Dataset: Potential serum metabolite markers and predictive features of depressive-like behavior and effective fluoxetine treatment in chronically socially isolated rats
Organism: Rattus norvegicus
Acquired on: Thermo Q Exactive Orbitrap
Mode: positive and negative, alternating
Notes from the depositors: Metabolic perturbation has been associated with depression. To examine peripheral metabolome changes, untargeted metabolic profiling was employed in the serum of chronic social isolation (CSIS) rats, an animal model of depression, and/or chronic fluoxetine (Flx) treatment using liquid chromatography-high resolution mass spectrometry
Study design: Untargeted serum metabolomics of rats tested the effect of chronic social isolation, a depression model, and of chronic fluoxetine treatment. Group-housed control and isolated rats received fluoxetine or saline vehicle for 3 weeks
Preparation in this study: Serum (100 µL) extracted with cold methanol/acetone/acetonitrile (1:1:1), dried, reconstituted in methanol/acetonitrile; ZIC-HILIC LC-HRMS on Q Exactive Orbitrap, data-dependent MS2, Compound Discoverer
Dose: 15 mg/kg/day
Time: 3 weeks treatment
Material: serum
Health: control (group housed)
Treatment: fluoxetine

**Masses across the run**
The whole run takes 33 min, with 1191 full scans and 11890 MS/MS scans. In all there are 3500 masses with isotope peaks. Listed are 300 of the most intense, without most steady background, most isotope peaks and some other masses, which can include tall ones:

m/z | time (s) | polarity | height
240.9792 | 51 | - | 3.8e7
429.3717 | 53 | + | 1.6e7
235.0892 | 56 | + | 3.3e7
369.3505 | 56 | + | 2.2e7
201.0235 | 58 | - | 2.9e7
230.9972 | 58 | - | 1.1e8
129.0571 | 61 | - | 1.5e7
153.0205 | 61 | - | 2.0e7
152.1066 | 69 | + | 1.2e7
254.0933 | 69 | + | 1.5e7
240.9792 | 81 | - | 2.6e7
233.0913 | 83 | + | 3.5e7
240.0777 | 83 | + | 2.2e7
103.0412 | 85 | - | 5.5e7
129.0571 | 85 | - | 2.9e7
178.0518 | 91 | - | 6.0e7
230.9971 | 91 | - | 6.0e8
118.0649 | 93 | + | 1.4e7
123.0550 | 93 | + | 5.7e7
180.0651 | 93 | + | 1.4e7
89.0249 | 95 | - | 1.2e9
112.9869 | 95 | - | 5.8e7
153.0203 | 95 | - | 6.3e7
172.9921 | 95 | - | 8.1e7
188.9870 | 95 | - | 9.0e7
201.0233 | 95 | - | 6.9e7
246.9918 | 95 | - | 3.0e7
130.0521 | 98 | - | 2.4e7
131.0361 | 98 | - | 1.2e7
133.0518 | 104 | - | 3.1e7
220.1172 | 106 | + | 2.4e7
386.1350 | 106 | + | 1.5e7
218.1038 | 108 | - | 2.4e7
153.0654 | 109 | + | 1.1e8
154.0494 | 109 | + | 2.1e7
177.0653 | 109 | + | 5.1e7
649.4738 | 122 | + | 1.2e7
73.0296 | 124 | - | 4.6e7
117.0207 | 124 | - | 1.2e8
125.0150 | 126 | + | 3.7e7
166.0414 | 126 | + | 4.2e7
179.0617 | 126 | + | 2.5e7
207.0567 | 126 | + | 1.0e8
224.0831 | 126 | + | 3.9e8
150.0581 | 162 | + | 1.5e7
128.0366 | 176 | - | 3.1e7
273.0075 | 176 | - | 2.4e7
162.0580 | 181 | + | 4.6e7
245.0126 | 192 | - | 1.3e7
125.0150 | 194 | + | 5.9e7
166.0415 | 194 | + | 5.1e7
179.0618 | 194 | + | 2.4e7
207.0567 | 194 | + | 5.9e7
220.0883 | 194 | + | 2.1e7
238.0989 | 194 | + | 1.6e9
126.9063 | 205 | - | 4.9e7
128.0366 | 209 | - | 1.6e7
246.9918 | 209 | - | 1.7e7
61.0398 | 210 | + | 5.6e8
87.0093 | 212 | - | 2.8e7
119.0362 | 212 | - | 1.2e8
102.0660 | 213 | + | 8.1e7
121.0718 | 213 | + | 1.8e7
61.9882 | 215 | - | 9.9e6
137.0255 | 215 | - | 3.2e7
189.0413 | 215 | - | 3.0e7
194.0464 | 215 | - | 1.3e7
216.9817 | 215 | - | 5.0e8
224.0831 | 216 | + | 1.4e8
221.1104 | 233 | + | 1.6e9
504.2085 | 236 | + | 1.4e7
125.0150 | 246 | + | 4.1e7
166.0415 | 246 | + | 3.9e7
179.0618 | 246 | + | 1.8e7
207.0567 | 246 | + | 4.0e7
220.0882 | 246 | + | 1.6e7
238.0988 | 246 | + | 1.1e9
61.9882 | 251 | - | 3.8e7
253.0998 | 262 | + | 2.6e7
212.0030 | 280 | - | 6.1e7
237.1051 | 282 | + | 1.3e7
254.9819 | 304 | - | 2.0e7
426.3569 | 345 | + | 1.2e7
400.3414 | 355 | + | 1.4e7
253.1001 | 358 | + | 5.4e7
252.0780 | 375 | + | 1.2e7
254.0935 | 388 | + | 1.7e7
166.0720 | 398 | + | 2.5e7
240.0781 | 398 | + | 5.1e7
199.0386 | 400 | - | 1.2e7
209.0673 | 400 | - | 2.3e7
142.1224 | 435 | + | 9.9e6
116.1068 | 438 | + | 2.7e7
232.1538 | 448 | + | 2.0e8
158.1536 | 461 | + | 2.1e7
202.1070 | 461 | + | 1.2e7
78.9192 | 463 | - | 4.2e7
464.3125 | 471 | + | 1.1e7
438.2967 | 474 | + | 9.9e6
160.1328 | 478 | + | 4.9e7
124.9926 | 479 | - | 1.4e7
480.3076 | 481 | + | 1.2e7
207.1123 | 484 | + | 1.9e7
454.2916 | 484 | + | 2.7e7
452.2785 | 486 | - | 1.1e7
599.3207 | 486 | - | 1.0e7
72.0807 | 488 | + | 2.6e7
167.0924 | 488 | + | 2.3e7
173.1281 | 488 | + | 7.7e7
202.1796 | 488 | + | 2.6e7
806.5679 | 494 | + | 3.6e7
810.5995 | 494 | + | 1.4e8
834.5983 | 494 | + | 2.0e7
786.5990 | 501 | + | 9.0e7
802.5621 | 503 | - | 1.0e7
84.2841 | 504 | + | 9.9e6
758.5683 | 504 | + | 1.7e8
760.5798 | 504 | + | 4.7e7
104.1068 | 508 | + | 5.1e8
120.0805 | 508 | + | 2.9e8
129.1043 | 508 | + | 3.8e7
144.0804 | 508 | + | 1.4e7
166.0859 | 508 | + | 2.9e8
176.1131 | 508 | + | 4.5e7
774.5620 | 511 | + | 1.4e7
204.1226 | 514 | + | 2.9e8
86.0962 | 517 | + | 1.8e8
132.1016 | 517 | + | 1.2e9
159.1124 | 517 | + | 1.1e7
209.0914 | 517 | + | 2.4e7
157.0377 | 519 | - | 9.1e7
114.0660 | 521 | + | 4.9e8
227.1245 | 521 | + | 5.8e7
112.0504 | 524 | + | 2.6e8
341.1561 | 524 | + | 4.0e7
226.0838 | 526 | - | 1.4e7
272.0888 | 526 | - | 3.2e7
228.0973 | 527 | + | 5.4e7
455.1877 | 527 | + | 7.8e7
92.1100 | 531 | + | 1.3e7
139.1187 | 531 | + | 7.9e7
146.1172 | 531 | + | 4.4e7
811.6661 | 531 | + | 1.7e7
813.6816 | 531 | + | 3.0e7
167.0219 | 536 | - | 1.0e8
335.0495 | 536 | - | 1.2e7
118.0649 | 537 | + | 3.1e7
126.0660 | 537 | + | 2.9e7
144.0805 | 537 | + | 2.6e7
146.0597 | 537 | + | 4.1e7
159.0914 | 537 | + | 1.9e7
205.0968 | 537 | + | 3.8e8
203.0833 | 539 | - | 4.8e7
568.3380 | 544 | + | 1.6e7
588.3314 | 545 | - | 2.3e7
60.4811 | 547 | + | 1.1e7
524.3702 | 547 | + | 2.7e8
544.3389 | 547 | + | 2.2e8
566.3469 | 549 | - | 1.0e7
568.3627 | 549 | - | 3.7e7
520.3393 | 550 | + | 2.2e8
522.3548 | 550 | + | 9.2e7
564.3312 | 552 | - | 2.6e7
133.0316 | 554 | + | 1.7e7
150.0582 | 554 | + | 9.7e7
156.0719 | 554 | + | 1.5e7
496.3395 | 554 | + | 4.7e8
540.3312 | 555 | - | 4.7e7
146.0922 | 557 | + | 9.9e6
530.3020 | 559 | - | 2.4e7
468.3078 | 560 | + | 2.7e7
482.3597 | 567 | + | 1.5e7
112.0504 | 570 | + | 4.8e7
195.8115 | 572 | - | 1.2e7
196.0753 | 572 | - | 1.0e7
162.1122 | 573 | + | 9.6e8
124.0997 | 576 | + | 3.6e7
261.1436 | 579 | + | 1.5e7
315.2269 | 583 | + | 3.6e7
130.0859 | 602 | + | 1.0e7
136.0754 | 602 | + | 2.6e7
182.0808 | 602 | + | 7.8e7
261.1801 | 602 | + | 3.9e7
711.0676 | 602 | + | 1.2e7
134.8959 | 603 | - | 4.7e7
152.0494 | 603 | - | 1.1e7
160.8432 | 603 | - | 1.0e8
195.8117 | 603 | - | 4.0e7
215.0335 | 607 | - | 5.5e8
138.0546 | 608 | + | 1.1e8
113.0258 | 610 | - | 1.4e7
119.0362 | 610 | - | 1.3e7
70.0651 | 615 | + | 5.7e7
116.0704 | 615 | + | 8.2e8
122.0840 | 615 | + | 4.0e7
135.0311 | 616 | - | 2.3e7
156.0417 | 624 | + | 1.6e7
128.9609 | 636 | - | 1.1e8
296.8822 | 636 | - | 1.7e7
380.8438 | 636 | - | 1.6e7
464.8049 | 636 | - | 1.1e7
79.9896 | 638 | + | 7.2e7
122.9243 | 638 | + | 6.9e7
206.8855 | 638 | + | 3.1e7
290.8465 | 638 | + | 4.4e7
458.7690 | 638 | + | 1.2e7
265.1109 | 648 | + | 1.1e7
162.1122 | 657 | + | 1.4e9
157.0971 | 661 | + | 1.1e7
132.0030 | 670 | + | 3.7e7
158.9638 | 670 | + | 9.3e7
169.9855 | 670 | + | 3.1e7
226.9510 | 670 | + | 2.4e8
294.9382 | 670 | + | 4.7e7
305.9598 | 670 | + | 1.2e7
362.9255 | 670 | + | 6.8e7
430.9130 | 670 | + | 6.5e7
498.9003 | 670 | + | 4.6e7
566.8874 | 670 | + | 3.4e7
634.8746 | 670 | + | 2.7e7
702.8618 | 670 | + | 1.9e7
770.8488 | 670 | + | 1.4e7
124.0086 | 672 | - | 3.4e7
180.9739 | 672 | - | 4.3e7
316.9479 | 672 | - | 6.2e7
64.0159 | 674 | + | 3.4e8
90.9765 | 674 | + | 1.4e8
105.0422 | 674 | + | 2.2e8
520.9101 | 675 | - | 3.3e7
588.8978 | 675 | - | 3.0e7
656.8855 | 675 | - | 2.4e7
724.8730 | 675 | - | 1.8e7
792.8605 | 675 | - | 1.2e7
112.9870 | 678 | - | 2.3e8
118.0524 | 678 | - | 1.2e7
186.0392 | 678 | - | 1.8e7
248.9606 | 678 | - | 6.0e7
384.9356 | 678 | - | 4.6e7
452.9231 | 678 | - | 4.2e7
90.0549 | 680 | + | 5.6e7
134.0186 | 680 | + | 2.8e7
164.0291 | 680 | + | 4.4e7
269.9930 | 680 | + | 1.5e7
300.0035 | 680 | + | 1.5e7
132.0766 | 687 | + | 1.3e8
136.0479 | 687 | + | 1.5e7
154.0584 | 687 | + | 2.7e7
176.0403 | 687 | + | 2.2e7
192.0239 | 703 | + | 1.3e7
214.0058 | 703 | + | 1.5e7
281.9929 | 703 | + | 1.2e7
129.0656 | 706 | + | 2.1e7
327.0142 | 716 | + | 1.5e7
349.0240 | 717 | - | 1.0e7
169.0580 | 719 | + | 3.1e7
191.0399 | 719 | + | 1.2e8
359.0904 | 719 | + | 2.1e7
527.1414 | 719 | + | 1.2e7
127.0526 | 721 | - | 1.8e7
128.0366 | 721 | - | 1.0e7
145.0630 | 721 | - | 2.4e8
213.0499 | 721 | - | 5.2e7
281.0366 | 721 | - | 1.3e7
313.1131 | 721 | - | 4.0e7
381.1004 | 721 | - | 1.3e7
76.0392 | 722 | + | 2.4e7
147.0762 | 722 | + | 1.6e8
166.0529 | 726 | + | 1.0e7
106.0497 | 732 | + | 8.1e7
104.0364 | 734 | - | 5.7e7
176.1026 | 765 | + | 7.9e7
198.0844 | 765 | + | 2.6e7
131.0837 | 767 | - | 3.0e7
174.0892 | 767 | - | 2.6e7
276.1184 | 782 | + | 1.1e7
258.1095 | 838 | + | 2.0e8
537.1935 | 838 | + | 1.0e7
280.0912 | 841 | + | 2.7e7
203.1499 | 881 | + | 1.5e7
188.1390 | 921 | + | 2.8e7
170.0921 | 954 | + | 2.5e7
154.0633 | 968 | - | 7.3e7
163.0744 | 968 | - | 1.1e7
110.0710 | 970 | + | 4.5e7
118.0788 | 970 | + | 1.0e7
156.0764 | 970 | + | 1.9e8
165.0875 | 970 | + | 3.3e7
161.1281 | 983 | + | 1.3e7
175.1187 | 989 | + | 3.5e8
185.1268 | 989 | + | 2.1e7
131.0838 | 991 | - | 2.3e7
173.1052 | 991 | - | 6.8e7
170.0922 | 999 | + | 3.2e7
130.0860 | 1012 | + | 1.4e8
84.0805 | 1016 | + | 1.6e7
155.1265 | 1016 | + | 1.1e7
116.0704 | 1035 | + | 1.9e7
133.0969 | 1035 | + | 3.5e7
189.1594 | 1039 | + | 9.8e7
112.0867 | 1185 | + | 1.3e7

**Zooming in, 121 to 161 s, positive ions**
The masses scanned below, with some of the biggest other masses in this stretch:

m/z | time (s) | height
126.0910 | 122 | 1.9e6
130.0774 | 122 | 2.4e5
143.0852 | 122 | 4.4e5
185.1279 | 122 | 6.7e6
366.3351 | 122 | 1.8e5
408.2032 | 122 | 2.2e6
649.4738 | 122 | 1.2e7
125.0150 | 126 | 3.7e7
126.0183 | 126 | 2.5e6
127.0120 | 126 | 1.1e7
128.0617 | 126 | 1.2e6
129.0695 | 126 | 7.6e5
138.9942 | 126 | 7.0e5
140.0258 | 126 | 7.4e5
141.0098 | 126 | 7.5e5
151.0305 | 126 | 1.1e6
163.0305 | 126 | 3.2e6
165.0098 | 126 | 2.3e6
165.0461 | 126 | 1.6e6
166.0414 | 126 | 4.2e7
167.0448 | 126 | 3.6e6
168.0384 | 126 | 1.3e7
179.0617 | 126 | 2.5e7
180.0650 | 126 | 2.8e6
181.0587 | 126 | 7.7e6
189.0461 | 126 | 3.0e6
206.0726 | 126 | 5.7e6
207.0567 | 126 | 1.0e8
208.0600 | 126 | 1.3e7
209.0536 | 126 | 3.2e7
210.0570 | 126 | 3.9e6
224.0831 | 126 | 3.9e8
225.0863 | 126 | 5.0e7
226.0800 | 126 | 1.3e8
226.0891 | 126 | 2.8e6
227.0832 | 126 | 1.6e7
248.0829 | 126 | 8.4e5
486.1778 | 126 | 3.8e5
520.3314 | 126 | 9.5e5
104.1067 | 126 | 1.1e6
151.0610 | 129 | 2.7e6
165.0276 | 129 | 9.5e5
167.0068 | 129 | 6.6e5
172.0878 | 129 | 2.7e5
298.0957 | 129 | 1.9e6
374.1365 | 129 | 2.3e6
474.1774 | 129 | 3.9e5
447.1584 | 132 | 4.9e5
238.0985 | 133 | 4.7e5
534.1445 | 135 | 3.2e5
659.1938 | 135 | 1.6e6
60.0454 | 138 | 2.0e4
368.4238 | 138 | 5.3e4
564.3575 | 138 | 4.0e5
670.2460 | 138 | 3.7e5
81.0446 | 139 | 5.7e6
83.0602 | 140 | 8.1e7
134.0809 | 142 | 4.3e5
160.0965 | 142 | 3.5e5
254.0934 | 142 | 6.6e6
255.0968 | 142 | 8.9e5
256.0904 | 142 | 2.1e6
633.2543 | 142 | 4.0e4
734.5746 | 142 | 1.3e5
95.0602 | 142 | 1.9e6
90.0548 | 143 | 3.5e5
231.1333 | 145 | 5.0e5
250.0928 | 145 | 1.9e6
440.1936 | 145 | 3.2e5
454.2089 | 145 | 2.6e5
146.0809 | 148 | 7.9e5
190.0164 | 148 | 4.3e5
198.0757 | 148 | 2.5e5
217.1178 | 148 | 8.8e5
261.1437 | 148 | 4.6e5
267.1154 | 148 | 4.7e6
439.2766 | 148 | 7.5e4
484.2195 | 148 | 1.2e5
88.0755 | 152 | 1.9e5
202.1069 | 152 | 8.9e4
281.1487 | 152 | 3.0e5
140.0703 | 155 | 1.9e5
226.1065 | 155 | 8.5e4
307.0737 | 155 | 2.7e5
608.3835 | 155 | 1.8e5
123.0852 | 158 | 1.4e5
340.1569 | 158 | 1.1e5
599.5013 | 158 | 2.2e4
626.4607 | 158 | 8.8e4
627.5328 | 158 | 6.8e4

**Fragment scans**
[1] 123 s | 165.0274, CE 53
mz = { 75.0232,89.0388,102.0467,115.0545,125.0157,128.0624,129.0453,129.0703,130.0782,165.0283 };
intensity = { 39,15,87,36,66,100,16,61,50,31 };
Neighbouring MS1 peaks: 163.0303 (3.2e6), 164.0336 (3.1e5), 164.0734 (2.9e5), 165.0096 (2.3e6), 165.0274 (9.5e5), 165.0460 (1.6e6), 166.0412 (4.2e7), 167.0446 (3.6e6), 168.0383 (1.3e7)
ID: C10H8Cl+; most likely C10H7Cl as [M+H]+. No structure assigned. The selected precursor is its M+2 isotope peak. The spectrum may be mixed.

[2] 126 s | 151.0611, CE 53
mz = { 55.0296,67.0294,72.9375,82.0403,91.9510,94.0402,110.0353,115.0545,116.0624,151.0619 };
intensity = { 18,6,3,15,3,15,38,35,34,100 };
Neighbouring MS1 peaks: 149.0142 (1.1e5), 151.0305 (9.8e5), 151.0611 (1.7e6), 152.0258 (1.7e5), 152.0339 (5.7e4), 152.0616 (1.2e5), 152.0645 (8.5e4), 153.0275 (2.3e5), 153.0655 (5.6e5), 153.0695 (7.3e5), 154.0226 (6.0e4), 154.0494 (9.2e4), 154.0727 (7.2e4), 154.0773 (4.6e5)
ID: Composition C6H7N4O+; not identified further.
Annotated peaks:
  151.0619 = C6H7N4O+ precursor
  110.0353 = C4H4N3O+ (loss of C2H3N)
  94.0402 = C4H4N3+ (loss of C2H3NO)
  82.0403 = C3H4N3+ (loss of C3H3NO)
  67.0294 = C3H3N2+ (loss of C3H4N2O)
  55.0296 = C2H3N2+ (loss of C4H4N2O)

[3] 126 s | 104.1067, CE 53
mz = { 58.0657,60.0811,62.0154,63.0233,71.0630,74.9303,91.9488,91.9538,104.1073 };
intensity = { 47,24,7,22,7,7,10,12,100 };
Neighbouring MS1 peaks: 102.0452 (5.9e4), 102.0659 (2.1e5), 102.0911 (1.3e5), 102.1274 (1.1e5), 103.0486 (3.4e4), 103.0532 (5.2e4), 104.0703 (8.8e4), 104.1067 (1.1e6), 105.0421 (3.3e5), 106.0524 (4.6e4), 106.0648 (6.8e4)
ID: Composition C5H14NO+; not identified further. Likely class: Organonitrogen compounds.
Annotated peaks:
  104.1073 = C5H14NO+ precursor
  60.0811 = C3H10N+ (loss of C2H4O)
  58.0657 = C3H8N+ (loss of C2H6O)

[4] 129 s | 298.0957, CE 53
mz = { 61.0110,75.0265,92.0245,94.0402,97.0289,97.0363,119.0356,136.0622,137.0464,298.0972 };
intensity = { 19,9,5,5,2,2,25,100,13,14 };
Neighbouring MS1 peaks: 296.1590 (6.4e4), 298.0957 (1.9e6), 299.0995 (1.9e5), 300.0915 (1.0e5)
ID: Putatively 5'-methylthioadenosine (C11H15N5O3S, [M+H]+): CSCC1OC(n2cnc3c(N)ncnc32)C(O)C1O. Belongs to 5-deoxyribonucleosides.
Annotated peaks:
  298.0972 = C11H16N5O3S+ precursor
  137.0464 = C5H5N4O+ (loss of C6H11NO2S)
  136.0622 = C5H6N5+ protonated adenine
  119.0356 = C5H3N4+ (loss of C6H13NO3S)
  97.0289 = C5H5O2+
  94.0402 = C4H4N3+
  75.0265 = C3H7S+
  61.0110 = C2H5S+

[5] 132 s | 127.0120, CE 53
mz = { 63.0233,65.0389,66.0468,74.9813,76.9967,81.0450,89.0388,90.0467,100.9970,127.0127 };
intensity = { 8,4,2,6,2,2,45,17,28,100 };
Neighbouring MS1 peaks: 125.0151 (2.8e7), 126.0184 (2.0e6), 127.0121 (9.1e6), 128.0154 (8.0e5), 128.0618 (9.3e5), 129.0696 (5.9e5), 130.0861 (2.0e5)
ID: Composition C7H6Cl+; not identified further. The selected precursor is its M+2 isotope peak.

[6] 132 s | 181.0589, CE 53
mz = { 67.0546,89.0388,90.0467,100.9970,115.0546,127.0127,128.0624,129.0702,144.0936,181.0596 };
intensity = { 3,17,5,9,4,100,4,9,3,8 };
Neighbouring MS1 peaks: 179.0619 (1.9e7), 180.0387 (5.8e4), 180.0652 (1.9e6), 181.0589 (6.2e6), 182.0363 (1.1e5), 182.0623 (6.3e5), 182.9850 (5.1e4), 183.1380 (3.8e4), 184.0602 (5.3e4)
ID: Composition C11H12Cl+; not identified further. The selected precursor is its M+2 isotope peak.

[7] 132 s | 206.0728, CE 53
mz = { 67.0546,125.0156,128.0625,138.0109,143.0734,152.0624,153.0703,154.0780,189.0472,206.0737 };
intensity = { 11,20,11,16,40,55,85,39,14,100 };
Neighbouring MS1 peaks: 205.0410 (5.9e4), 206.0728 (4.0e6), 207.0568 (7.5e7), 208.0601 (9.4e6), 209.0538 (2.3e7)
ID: Composition C12H13ClN+; not identified further. Likely class: Benzene and substituted derivatives. Another ion of the same compound would help confirm this.
Annotated peaks:
  206.0737 = C12H13ClN+ precursor
  189.0472 = C12H10Cl+ (loss of NH3)
  154.0780 = C12H10+•
  143.0734 = C10H9N+•
  138.0109 = C7H5ClN+ (loss of C5H8)
  128.0625 = C10H8+•
  125.0156 = C7H6Cl+ (loss of C5H7N)
  67.0546 = C5H7+ (loss of C7H6ClN)

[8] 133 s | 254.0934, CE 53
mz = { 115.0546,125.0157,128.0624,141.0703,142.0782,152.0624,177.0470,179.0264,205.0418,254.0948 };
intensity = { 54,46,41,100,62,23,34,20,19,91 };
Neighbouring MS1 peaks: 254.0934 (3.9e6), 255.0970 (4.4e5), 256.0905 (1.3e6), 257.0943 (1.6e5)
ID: C13H17ClNO2+; most likely C13H16ClNO2 as [M+H]+. No structure assigned.
Annotated peaks:
  254.0948 = C13H17ClNO2+ precursor
  205.0418 = C12H10ClO+
  179.0264 = C10H8ClO+ (loss of C3H9NO)
  177.0470 = C11H10Cl+ (loss of C2H7NO2)
  152.0624 = C12H8+•
  142.0782 = C11H10+•
  141.0703 = C11H9+
  128.0624 = C10H8+•
  125.0157 = C7H6Cl+ (loss of C6H11NO2)
  115.0546 = C9H7+ (loss of C4H10ClNO2)
Possible structures for C13H16ClNO2 [M+H]+ (probability):
  4-Hydroxyketamine, CNC1(c2ccccc2Cl)CC(O)CCC1=O (0.13)
  Cyclohexanone, 2-(2-chlorophenyl)-6-hydroxy-2-(methylamino), CNC1(c2ccccc2Cl)CCCC(O)C1=O (0.12)
  CNC1(c2ccccc2Cl)CCC(O)CC1=O (0.09)
  other (0.66)

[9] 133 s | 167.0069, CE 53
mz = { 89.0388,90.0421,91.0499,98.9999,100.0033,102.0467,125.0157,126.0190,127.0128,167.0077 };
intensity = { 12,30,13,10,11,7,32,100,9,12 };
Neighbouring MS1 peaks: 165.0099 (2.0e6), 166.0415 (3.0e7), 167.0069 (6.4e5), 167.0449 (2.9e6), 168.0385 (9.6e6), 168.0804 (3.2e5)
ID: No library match. No formula scored well. The spectrum may be mixed.

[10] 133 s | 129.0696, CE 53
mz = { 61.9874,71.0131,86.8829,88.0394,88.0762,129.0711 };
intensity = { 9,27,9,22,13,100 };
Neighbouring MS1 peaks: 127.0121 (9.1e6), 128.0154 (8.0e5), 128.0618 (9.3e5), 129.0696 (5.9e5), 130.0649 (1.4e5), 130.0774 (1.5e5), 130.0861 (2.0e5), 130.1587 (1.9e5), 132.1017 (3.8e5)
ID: Ion formula probably C10H9+.

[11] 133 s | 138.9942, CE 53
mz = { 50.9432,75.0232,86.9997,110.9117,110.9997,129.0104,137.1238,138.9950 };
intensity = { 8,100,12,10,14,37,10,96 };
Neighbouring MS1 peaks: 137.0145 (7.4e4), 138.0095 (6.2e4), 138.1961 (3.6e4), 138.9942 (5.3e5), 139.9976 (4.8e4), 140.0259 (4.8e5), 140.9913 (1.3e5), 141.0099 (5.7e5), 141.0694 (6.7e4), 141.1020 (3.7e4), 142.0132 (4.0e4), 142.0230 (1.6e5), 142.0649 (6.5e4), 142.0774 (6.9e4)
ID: Ion formula probably C7H4ClO+.
Annotated peaks:
  138.9950 = C7H4ClO+ precursor
  110.9997 = C6H4Cl+ (loss of CO)

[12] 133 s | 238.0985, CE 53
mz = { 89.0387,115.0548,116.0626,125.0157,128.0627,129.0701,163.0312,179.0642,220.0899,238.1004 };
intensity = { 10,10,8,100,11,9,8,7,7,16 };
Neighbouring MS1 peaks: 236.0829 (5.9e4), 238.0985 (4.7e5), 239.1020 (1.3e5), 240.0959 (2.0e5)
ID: Composition C13H17ClNO+; not identified further. Likely class: Benzene and substituted derivatives.
Annotated peaks:
  238.1004 = C13H17ClNO+ precursor
  220.0899 = C13H15ClN+ (loss of H2O)
  163.0312 = C10H8Cl+ (loss of C3H9NO)
  129.0701 = C10H9+ (loss of C3H8ClNO)
  128.0627 = C10H8+•
  125.0157 = C7H6Cl+ (loss of C6H11NO)
  115.0548 = C9H7+ (loss of C4H10ClNO)
  89.0387 = C7H5+ (loss of C6H12ClNO)

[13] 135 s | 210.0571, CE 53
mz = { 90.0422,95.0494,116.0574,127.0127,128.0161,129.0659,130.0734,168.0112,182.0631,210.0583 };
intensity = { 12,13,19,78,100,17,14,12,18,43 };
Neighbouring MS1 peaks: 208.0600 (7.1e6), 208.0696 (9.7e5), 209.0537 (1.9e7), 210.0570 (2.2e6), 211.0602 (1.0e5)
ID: Probably not a sample metabolite as such: iron adduct ion, FeC9H16NO+. A better scan would help confirm this.

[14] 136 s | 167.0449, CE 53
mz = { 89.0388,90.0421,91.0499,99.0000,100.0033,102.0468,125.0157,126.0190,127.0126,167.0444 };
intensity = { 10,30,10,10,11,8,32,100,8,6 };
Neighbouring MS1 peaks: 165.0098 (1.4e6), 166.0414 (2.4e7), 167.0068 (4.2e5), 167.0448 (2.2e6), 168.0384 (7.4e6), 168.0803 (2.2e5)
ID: Composition C9H9ClN+; not identified further. The selected precursor is its M+1 isotope peak.

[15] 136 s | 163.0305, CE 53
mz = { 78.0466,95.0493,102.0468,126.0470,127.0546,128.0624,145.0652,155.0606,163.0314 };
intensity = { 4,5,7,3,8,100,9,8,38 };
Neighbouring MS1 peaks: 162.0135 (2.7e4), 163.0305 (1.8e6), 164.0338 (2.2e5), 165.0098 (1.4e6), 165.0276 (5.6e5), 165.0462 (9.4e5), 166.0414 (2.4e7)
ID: C10H8Cl+; most likely C10H7Cl as [M+H]+. No structure assigned.
Annotated peaks:
  163.0314 = C10H8Cl+ precursor
  128.0624 = C10H8+•
  127.0546 = C10H7+ (loss of HCl)

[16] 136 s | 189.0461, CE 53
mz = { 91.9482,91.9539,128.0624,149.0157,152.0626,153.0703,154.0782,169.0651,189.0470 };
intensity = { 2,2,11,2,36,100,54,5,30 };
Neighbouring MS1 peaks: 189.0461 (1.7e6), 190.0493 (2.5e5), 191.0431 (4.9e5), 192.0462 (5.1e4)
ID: Composition C12H10Cl+; not identified further.
Annotated peaks:
  189.0470 = C12H10Cl+ precursor
  154.0782 = C12H10+•
  153.0703 = C12H9+ (loss of HCl)
  128.0624 = C10H8+•

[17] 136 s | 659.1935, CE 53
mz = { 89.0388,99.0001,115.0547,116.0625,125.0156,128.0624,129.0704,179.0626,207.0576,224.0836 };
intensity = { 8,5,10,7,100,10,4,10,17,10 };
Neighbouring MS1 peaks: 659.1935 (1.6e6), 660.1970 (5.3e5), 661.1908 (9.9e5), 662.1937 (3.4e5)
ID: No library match. Tentative formulas, best first: C25H40O18P+ 0.60; C26H40ClO17+ 0.15. If right, neutral C25H39O18P, [M+H]+. If C25H40O18P+: assigned ions: 129.0704 C10H9+, 115.0547 C9H7+, 89.0388 C7H5+.

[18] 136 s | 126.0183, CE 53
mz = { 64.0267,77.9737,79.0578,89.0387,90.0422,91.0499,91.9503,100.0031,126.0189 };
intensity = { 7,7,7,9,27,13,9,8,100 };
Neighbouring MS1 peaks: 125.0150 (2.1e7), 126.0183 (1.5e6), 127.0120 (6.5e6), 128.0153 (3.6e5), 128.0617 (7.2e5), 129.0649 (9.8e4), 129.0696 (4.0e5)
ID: Composition C7H6Cl+; not identified further. The selected precursor is its M+1 isotope peak.

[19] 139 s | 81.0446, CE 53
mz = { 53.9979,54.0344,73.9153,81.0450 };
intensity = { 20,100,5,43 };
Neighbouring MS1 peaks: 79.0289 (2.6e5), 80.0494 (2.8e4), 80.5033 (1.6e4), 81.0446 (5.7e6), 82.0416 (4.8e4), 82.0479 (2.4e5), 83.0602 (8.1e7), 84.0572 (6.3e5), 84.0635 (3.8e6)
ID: C4H5N2+; most likely C4H4N2 as [M+H]+. No structure assigned.
Annotated peaks:
  81.0450 = C4H5N2+ precursor
  54.0344 = C3H4N+ (loss of HCN)
Possible structures for C4H4N2 [M+H]+ (probability):
  Pyrimidine, c1cncnc1 (0.07)
  Pyrazine, c1cnccn1 (0.07)
  other (0.86)

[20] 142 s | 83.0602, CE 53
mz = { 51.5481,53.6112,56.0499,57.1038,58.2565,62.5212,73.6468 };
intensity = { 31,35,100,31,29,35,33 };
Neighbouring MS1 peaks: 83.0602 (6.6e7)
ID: Composition C4H7N2+; not identified further. A better scan would help confirm this. Much of the strong signal is not assigned to this ion.

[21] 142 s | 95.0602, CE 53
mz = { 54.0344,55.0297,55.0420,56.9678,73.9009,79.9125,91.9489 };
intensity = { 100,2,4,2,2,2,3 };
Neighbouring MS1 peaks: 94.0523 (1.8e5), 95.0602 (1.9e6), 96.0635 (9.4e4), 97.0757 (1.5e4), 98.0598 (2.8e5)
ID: Composition C5H7N2+; not identified further.
Annotated peaks:
  54.0344 = C3H4N+ (loss of C2H3N)

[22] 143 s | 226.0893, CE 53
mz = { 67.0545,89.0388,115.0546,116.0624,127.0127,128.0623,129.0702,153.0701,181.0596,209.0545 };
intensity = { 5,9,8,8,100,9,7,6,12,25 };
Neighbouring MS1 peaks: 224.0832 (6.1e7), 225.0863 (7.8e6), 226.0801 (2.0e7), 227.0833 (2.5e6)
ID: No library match. No formula scored well. The spectrum may be mixed.

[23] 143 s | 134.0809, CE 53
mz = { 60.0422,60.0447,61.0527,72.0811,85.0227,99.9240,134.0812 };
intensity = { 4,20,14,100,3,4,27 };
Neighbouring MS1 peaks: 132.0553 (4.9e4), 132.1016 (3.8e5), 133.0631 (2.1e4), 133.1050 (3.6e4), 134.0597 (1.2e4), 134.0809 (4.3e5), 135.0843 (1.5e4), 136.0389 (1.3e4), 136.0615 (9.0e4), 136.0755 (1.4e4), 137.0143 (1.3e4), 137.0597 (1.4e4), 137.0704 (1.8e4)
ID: C5H12NO3+; most likely C5H11NO3 as [M+H]+. No structure assigned.
Annotated peaks:
  134.0812 = C5H12NO3+ precursor
  72.0811 = C4H10N+ (loss of CH2O3)
  60.0447 = C2H6NO+ (loss of C3H6O2)

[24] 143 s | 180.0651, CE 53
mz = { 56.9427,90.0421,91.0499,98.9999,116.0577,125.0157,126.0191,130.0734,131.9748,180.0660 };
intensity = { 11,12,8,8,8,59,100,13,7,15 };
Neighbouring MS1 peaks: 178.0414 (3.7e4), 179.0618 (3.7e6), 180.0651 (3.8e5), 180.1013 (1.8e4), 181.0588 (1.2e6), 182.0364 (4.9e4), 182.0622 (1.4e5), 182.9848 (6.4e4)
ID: Composition C11H12Cl+; not identified further. The selected precursor is its M+1 isotope peak.

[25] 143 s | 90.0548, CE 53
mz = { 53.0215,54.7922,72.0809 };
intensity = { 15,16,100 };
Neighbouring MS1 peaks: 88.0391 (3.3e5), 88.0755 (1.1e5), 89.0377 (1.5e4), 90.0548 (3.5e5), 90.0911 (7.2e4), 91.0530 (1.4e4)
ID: Composition C3H8NO2+; not identified further. A better scan would help confirm this. Much of the strong signal is not assigned to this ion.

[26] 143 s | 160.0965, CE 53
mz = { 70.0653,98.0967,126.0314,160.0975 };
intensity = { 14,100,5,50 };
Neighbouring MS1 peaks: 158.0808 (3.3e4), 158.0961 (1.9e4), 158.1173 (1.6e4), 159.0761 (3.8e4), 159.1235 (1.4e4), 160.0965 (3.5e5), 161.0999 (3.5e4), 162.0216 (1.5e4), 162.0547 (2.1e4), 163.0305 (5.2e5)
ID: Composition C7H14NO3+; not identified further.
Annotated peaks:
  160.0975 = C7H14NO3+ precursor
  98.0967 = C6H12N+ (loss of CH2O3)
  70.0653 = C4H8N+ (loss of C3H6O3)

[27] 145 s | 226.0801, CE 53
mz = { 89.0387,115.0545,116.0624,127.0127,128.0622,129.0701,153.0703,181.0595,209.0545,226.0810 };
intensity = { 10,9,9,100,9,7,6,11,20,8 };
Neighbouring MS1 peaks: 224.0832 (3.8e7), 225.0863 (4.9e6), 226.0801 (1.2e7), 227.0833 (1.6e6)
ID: Composition C12H15ClNO+; not identified further. The selected precursor is its M+2 isotope peak.

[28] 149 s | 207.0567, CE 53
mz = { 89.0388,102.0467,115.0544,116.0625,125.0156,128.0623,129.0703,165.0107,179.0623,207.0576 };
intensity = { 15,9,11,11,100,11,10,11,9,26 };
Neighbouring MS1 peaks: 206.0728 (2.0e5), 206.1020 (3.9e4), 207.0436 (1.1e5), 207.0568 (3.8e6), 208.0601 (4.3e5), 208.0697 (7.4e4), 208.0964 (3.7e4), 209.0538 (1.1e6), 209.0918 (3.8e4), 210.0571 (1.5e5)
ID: Composition C12H12ClO+; not identified further.
Annotated peaks:
  207.0576 = C12H12ClO+ precursor
  179.0623 = C11H12Cl+ (loss of CO)
  165.0107 = C9H6ClO+ (loss of C3H6)
  129.0703 = C10H9+ (loss of C2H3ClO)
  128.0623 = C10H8+•
  125.0156 = C7H6Cl+ (loss of C5H6O)
  116.0625 = C9H8+•
  115.0544 = C9H7+ (loss of C3H5ClO)
  89.0388 = C7H5+ (loss of C5H7ClO)
Possible structures for C12H13ClO2 [M+H-H2O]+ (probability):
  2-(2-chlorophenyl)-2-hydroxycyclohexan-1-one, O=C1CCCCC1(O)c1ccccc1Cl (0.15)
  other (0.85)

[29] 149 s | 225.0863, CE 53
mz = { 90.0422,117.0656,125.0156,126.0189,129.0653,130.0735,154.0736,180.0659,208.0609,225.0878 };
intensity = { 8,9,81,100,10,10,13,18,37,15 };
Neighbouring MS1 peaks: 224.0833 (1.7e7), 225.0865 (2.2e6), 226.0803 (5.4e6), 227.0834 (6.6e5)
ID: Composition C12H15ClNO+; not identified further. The selected precursor is its M+1 isotope peak.

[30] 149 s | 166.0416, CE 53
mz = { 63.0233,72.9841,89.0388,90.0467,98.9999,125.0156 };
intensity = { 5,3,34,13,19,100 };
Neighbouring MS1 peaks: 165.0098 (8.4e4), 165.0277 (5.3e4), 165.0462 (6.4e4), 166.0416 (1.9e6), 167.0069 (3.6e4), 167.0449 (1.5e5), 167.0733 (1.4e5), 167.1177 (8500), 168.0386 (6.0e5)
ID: Composition C9H9ClN+; not identified further.
Annotated peaks:
  125.0156 = C7H6Cl+ (loss of C2H3N)
  98.9999 = C5H4Cl+ (loss of C4H5N)
  90.0467 = C7H6+•
  89.0388 = C7H5+ (loss of C2H4ClN)
  63.0233 = C5H3+ (loss of C4H6ClN)

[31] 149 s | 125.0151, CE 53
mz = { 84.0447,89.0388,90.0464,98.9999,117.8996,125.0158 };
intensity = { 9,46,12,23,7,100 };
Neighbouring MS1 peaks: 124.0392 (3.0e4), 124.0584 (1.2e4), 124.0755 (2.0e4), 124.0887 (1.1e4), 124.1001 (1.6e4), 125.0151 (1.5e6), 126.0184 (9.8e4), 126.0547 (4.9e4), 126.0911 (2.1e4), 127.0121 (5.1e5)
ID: Comes out with scan 28, which has this ion among its fragments, so it may be a piece broken off in the ion source. Going by this scan only: Ion formula probably C7H6Cl+.
Annotated peaks:
  125.0158 = C7H6Cl+ precursor
  98.9999 = C5H4Cl+ (loss of C2H2)
  90.0464 = C7H6+•
  89.0388 = C7H5+ (loss of HCl)

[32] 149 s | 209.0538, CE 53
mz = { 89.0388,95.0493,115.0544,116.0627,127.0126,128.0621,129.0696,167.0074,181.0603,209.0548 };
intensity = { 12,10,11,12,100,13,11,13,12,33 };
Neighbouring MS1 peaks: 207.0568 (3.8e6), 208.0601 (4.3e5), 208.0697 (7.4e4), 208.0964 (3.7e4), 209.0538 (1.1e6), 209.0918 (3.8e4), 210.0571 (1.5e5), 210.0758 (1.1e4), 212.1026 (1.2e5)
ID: Composition C12H12ClO+; not identified further. The selected precursor is its M+2 isotope peak.

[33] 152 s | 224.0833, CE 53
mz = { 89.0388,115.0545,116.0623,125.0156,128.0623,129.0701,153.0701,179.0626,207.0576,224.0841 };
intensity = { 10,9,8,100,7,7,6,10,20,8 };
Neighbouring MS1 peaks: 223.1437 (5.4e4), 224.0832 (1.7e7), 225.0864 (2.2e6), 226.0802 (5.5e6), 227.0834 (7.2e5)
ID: C12H14ClNO, [M+H]+: Norketamine or an isomer (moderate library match). C1CCCC(N)(c2ccccc2Cl)C1=O. Compound class: Benzenoids / Benzene and substituted derivatives.
Annotated peaks:
  224.0841 = C12H15ClNO+ precursor
  207.0576 = C12H12ClO+ (loss of NH3)
  179.0626 = C11H12Cl+ (loss of CH3NO)
  129.0701 = C10H9+ (loss of C2H6ClNO)
  125.0156 = C7H6Cl+ (loss of C5H9NO)
  115.0545 = C9H7+ (loss of C3H8ClNO)

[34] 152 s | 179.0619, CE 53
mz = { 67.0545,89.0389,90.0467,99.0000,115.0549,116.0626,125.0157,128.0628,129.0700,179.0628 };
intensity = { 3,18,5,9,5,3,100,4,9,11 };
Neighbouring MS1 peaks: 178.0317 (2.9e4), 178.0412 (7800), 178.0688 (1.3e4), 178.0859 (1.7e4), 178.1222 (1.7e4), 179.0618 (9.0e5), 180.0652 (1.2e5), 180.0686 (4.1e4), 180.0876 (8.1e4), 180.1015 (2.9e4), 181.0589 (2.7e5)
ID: Composition C11H12Cl+; not identified further. May be an in-source fragment.
Annotated peaks:
  179.0628 = C11H12Cl+ precursor
  129.0700 = C10H9+ (loss of CH3Cl)
  125.0157 = C7H6Cl+ (loss of C4H6)
  115.0549 = C9H7+ (loss of C2H5Cl)
  99.0000 = C5H4Cl+ (loss of C6H8)
  89.0389 = C7H5+ (loss of C4H7Cl)

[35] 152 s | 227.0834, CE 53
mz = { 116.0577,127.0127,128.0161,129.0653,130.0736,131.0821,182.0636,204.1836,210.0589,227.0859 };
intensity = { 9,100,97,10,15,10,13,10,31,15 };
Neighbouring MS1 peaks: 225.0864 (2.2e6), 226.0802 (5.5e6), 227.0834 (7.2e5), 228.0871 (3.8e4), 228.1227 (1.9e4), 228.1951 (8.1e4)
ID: Probably not a sample metabolite as such: iron adduct ion, FeC9H19N2O+. A better scan would help confirm this.

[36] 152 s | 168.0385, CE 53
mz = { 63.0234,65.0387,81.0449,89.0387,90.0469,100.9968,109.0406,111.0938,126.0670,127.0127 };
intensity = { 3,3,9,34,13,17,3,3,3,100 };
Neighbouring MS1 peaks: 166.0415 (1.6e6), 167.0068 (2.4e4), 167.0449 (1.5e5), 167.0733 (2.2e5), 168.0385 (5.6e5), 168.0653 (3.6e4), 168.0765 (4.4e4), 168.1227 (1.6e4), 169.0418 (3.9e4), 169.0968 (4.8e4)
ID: Composition C9H9ClN+; not identified further. The selected precursor is its M+2 isotope peak.

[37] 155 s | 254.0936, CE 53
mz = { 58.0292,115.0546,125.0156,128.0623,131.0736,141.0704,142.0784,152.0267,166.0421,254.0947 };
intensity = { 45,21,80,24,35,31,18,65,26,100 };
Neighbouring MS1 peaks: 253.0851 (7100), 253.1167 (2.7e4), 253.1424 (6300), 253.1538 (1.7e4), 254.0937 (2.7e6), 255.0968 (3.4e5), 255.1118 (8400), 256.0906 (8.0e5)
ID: C13H17ClNO2+; most likely C13H16ClNO2 as [M+H]+. No structure assigned.
Annotated peaks:
  254.0947 = C13H17ClNO2+ precursor
  166.0421 = C9H9ClN+ (loss of C4H8O2)
  152.0267 = C8H7ClN+ (loss of C5H10O2)
  142.0784 = C11H10+•
  141.0704 = C11H9+
  131.0736 = C9H9N+•
  128.0623 = C10H8+•
  125.0156 = C7H6Cl+ (loss of C6H11NO2)
  115.0546 = C9H7+ (loss of C4H10ClNO2)
  58.0292 = C2H4NO+ (loss of C11H13ClO)
Possible structures for C13H16ClNO2 [M+H]+ (probability):
  Cyclohexanone, 2-(2-chlorophenyl)-6-hydroxy-2-(methylamino), CNC1(c2ccccc2Cl)CCCC(O)C1=O (0.10)
  other (0.90)

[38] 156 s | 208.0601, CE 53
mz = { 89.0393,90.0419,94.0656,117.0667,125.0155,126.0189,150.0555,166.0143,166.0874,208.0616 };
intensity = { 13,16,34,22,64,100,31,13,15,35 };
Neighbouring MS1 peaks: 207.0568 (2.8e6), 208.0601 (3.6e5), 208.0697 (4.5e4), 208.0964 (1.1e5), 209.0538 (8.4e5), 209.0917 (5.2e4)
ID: Composition C12H12ClO+; not identified further. The selected precursor is its M+1 isotope peak.

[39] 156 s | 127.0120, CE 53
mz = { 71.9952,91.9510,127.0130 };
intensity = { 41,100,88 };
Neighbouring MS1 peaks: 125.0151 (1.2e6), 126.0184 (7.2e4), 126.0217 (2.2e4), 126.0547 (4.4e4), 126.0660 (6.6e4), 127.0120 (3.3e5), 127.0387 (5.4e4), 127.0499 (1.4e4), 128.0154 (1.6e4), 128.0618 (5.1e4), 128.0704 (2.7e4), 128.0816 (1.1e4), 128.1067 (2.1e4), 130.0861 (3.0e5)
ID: Ion formula probably C7H6Cl+. The selected precursor is its M+2 isotope peak.

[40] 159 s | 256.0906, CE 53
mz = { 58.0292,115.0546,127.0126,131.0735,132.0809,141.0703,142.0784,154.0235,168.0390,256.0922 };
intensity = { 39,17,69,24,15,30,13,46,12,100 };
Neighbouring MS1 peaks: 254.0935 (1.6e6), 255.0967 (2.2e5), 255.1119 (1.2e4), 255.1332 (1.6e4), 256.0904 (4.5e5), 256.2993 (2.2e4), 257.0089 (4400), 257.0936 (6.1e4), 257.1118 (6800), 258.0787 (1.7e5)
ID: Composition C13H17ClNO2+; not identified further. The selected precursor is its M+2 isotope peak.

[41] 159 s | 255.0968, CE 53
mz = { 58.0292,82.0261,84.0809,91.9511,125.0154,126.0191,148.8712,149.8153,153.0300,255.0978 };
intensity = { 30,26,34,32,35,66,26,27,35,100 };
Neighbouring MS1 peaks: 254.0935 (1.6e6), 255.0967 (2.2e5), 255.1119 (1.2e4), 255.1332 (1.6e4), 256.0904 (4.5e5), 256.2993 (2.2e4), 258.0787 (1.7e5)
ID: Ion formula probably C13H17ClNO2+. The selected precursor is its M+1 isotope peak.

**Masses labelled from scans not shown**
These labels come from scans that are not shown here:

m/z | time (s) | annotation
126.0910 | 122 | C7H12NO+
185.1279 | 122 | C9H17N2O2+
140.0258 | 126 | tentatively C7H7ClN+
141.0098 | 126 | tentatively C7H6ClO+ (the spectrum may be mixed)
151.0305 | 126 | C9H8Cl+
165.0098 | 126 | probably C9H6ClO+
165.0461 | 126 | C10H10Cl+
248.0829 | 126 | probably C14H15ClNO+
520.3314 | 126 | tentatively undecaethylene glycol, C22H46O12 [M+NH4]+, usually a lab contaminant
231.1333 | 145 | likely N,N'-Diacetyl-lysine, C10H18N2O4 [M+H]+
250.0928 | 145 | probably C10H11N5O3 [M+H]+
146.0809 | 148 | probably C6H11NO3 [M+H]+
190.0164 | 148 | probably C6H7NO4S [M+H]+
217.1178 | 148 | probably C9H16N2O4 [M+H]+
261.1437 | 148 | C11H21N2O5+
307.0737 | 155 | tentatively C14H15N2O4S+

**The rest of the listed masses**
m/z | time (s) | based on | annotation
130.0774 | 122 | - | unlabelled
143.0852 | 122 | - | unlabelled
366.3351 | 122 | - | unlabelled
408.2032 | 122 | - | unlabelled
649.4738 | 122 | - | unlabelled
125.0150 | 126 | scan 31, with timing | C7H6Cl+, probably an in-source fragment of the molecule that gives 224.0831 (tentatively Norketamine or an isomer)
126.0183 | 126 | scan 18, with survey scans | probably an isotope peak of 125.0150
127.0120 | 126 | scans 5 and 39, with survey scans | probably an isotope peak of 125.0150
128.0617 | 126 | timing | probably an in-source fragment of the molecule that gives 163.0305 (C10H7Cl)
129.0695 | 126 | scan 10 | tentatively C10H9+
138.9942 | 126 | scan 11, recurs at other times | tentatively C7H4ClO+ (perhaps background, or a peak's tail)
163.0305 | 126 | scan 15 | probably C10H7Cl [M+H]+
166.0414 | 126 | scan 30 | C9H9ClN+
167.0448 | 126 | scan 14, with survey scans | probably an isotope peak of 166.0414
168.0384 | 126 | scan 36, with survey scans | probably an isotope peak of 166.0414
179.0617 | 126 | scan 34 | C11H12Cl+
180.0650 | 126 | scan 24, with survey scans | probably an isotope peak of 179.0617
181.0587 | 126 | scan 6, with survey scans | probably an isotope peak of 179.0617
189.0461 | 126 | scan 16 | C12H10Cl+
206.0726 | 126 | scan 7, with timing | probably [M+H-H2O]+ of the molecule that gives 224.0831 (tentatively Norketamine or an isomer)
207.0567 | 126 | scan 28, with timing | probably [M+H-NH3]+ of the molecule that gives 224.0831 (tentatively Norketamine or an isomer)
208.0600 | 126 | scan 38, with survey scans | probably an isotope peak of 207.0567
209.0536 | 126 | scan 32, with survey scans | probably an isotope peak of 207.0567
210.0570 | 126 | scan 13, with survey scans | probably an isotope peak of 207.0567
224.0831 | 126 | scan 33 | tentatively Norketamine or an isomer, C12H14ClNO [M+H]+
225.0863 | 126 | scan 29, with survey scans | probably an isotope peak of 224.0831
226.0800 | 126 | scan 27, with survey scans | probably an isotope peak of 224.0831
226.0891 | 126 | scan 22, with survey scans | probably an isotope peak of 224.0831
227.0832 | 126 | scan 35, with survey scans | probably an isotope peak of 224.0831
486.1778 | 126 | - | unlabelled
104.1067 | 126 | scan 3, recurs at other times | C5H14NO+ (perhaps background, or a peak's tail)
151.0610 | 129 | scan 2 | C6H7N4O+
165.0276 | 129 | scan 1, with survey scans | probably an isotope peak of 163.0305
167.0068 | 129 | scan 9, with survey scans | probably an isotope peak of 165.0098
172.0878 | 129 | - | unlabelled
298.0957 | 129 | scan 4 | putatively 5'-methylthioadenosine, C11H15N5O3S [M+H]+
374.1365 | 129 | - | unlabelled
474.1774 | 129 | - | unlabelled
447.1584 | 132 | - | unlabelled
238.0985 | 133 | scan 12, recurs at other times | C13H17ClNO+ (perhaps background, or a peak's tail)
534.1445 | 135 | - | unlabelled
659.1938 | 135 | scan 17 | unlabelled
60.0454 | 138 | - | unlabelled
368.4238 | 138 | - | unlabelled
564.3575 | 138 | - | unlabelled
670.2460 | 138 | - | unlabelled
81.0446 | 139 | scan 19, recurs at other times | probably C4H4N2 [M+H]+ (perhaps background, or a peak's tail)
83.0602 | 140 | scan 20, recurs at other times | probably C4H7N2+ (the spectrum may be mixed) (perhaps background, or a peak's tail)
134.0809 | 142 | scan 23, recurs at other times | probably C5H11NO3 [M+H]+ (perhaps background, or a peak's tail)
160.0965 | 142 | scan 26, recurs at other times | C7H14NO3+ (perhaps background, or a peak's tail)
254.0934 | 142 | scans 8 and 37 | probably C13H16ClNO2 [M+H]+
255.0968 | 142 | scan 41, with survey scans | probably an isotope peak of 254.0934
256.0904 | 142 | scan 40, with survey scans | probably an isotope peak of 254.0934
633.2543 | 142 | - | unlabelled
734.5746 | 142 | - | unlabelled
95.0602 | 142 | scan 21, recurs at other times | C5H7N2+ (perhaps background, or a peak's tail)
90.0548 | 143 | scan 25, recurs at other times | probably C3H8NO2+ (the spectrum may be mixed) (perhaps background, or a peak's tail)
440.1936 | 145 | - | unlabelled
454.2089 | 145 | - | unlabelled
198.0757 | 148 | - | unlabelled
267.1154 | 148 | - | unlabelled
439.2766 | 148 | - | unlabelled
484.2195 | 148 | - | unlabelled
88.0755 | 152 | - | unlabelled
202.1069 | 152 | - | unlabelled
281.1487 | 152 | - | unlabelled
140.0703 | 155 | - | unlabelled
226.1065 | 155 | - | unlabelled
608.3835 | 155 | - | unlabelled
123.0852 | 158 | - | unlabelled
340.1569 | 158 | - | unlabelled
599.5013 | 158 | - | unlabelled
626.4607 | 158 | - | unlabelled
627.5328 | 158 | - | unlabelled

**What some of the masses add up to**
- At 126 s, 4 masses probably come from one molecule, tentatively Norketamine or an isomer (C12H14ClNO): 224.0831 [M+H]+, 206.0726 [M+H-H2O]+, 207.0567 [M+H-NH3]+ and 125.0150 fragment.
- At 126 s, 2 masses probably come from one molecule, C10H7Cl: 163.0305 [M+H]+ and 128.0617 fragment.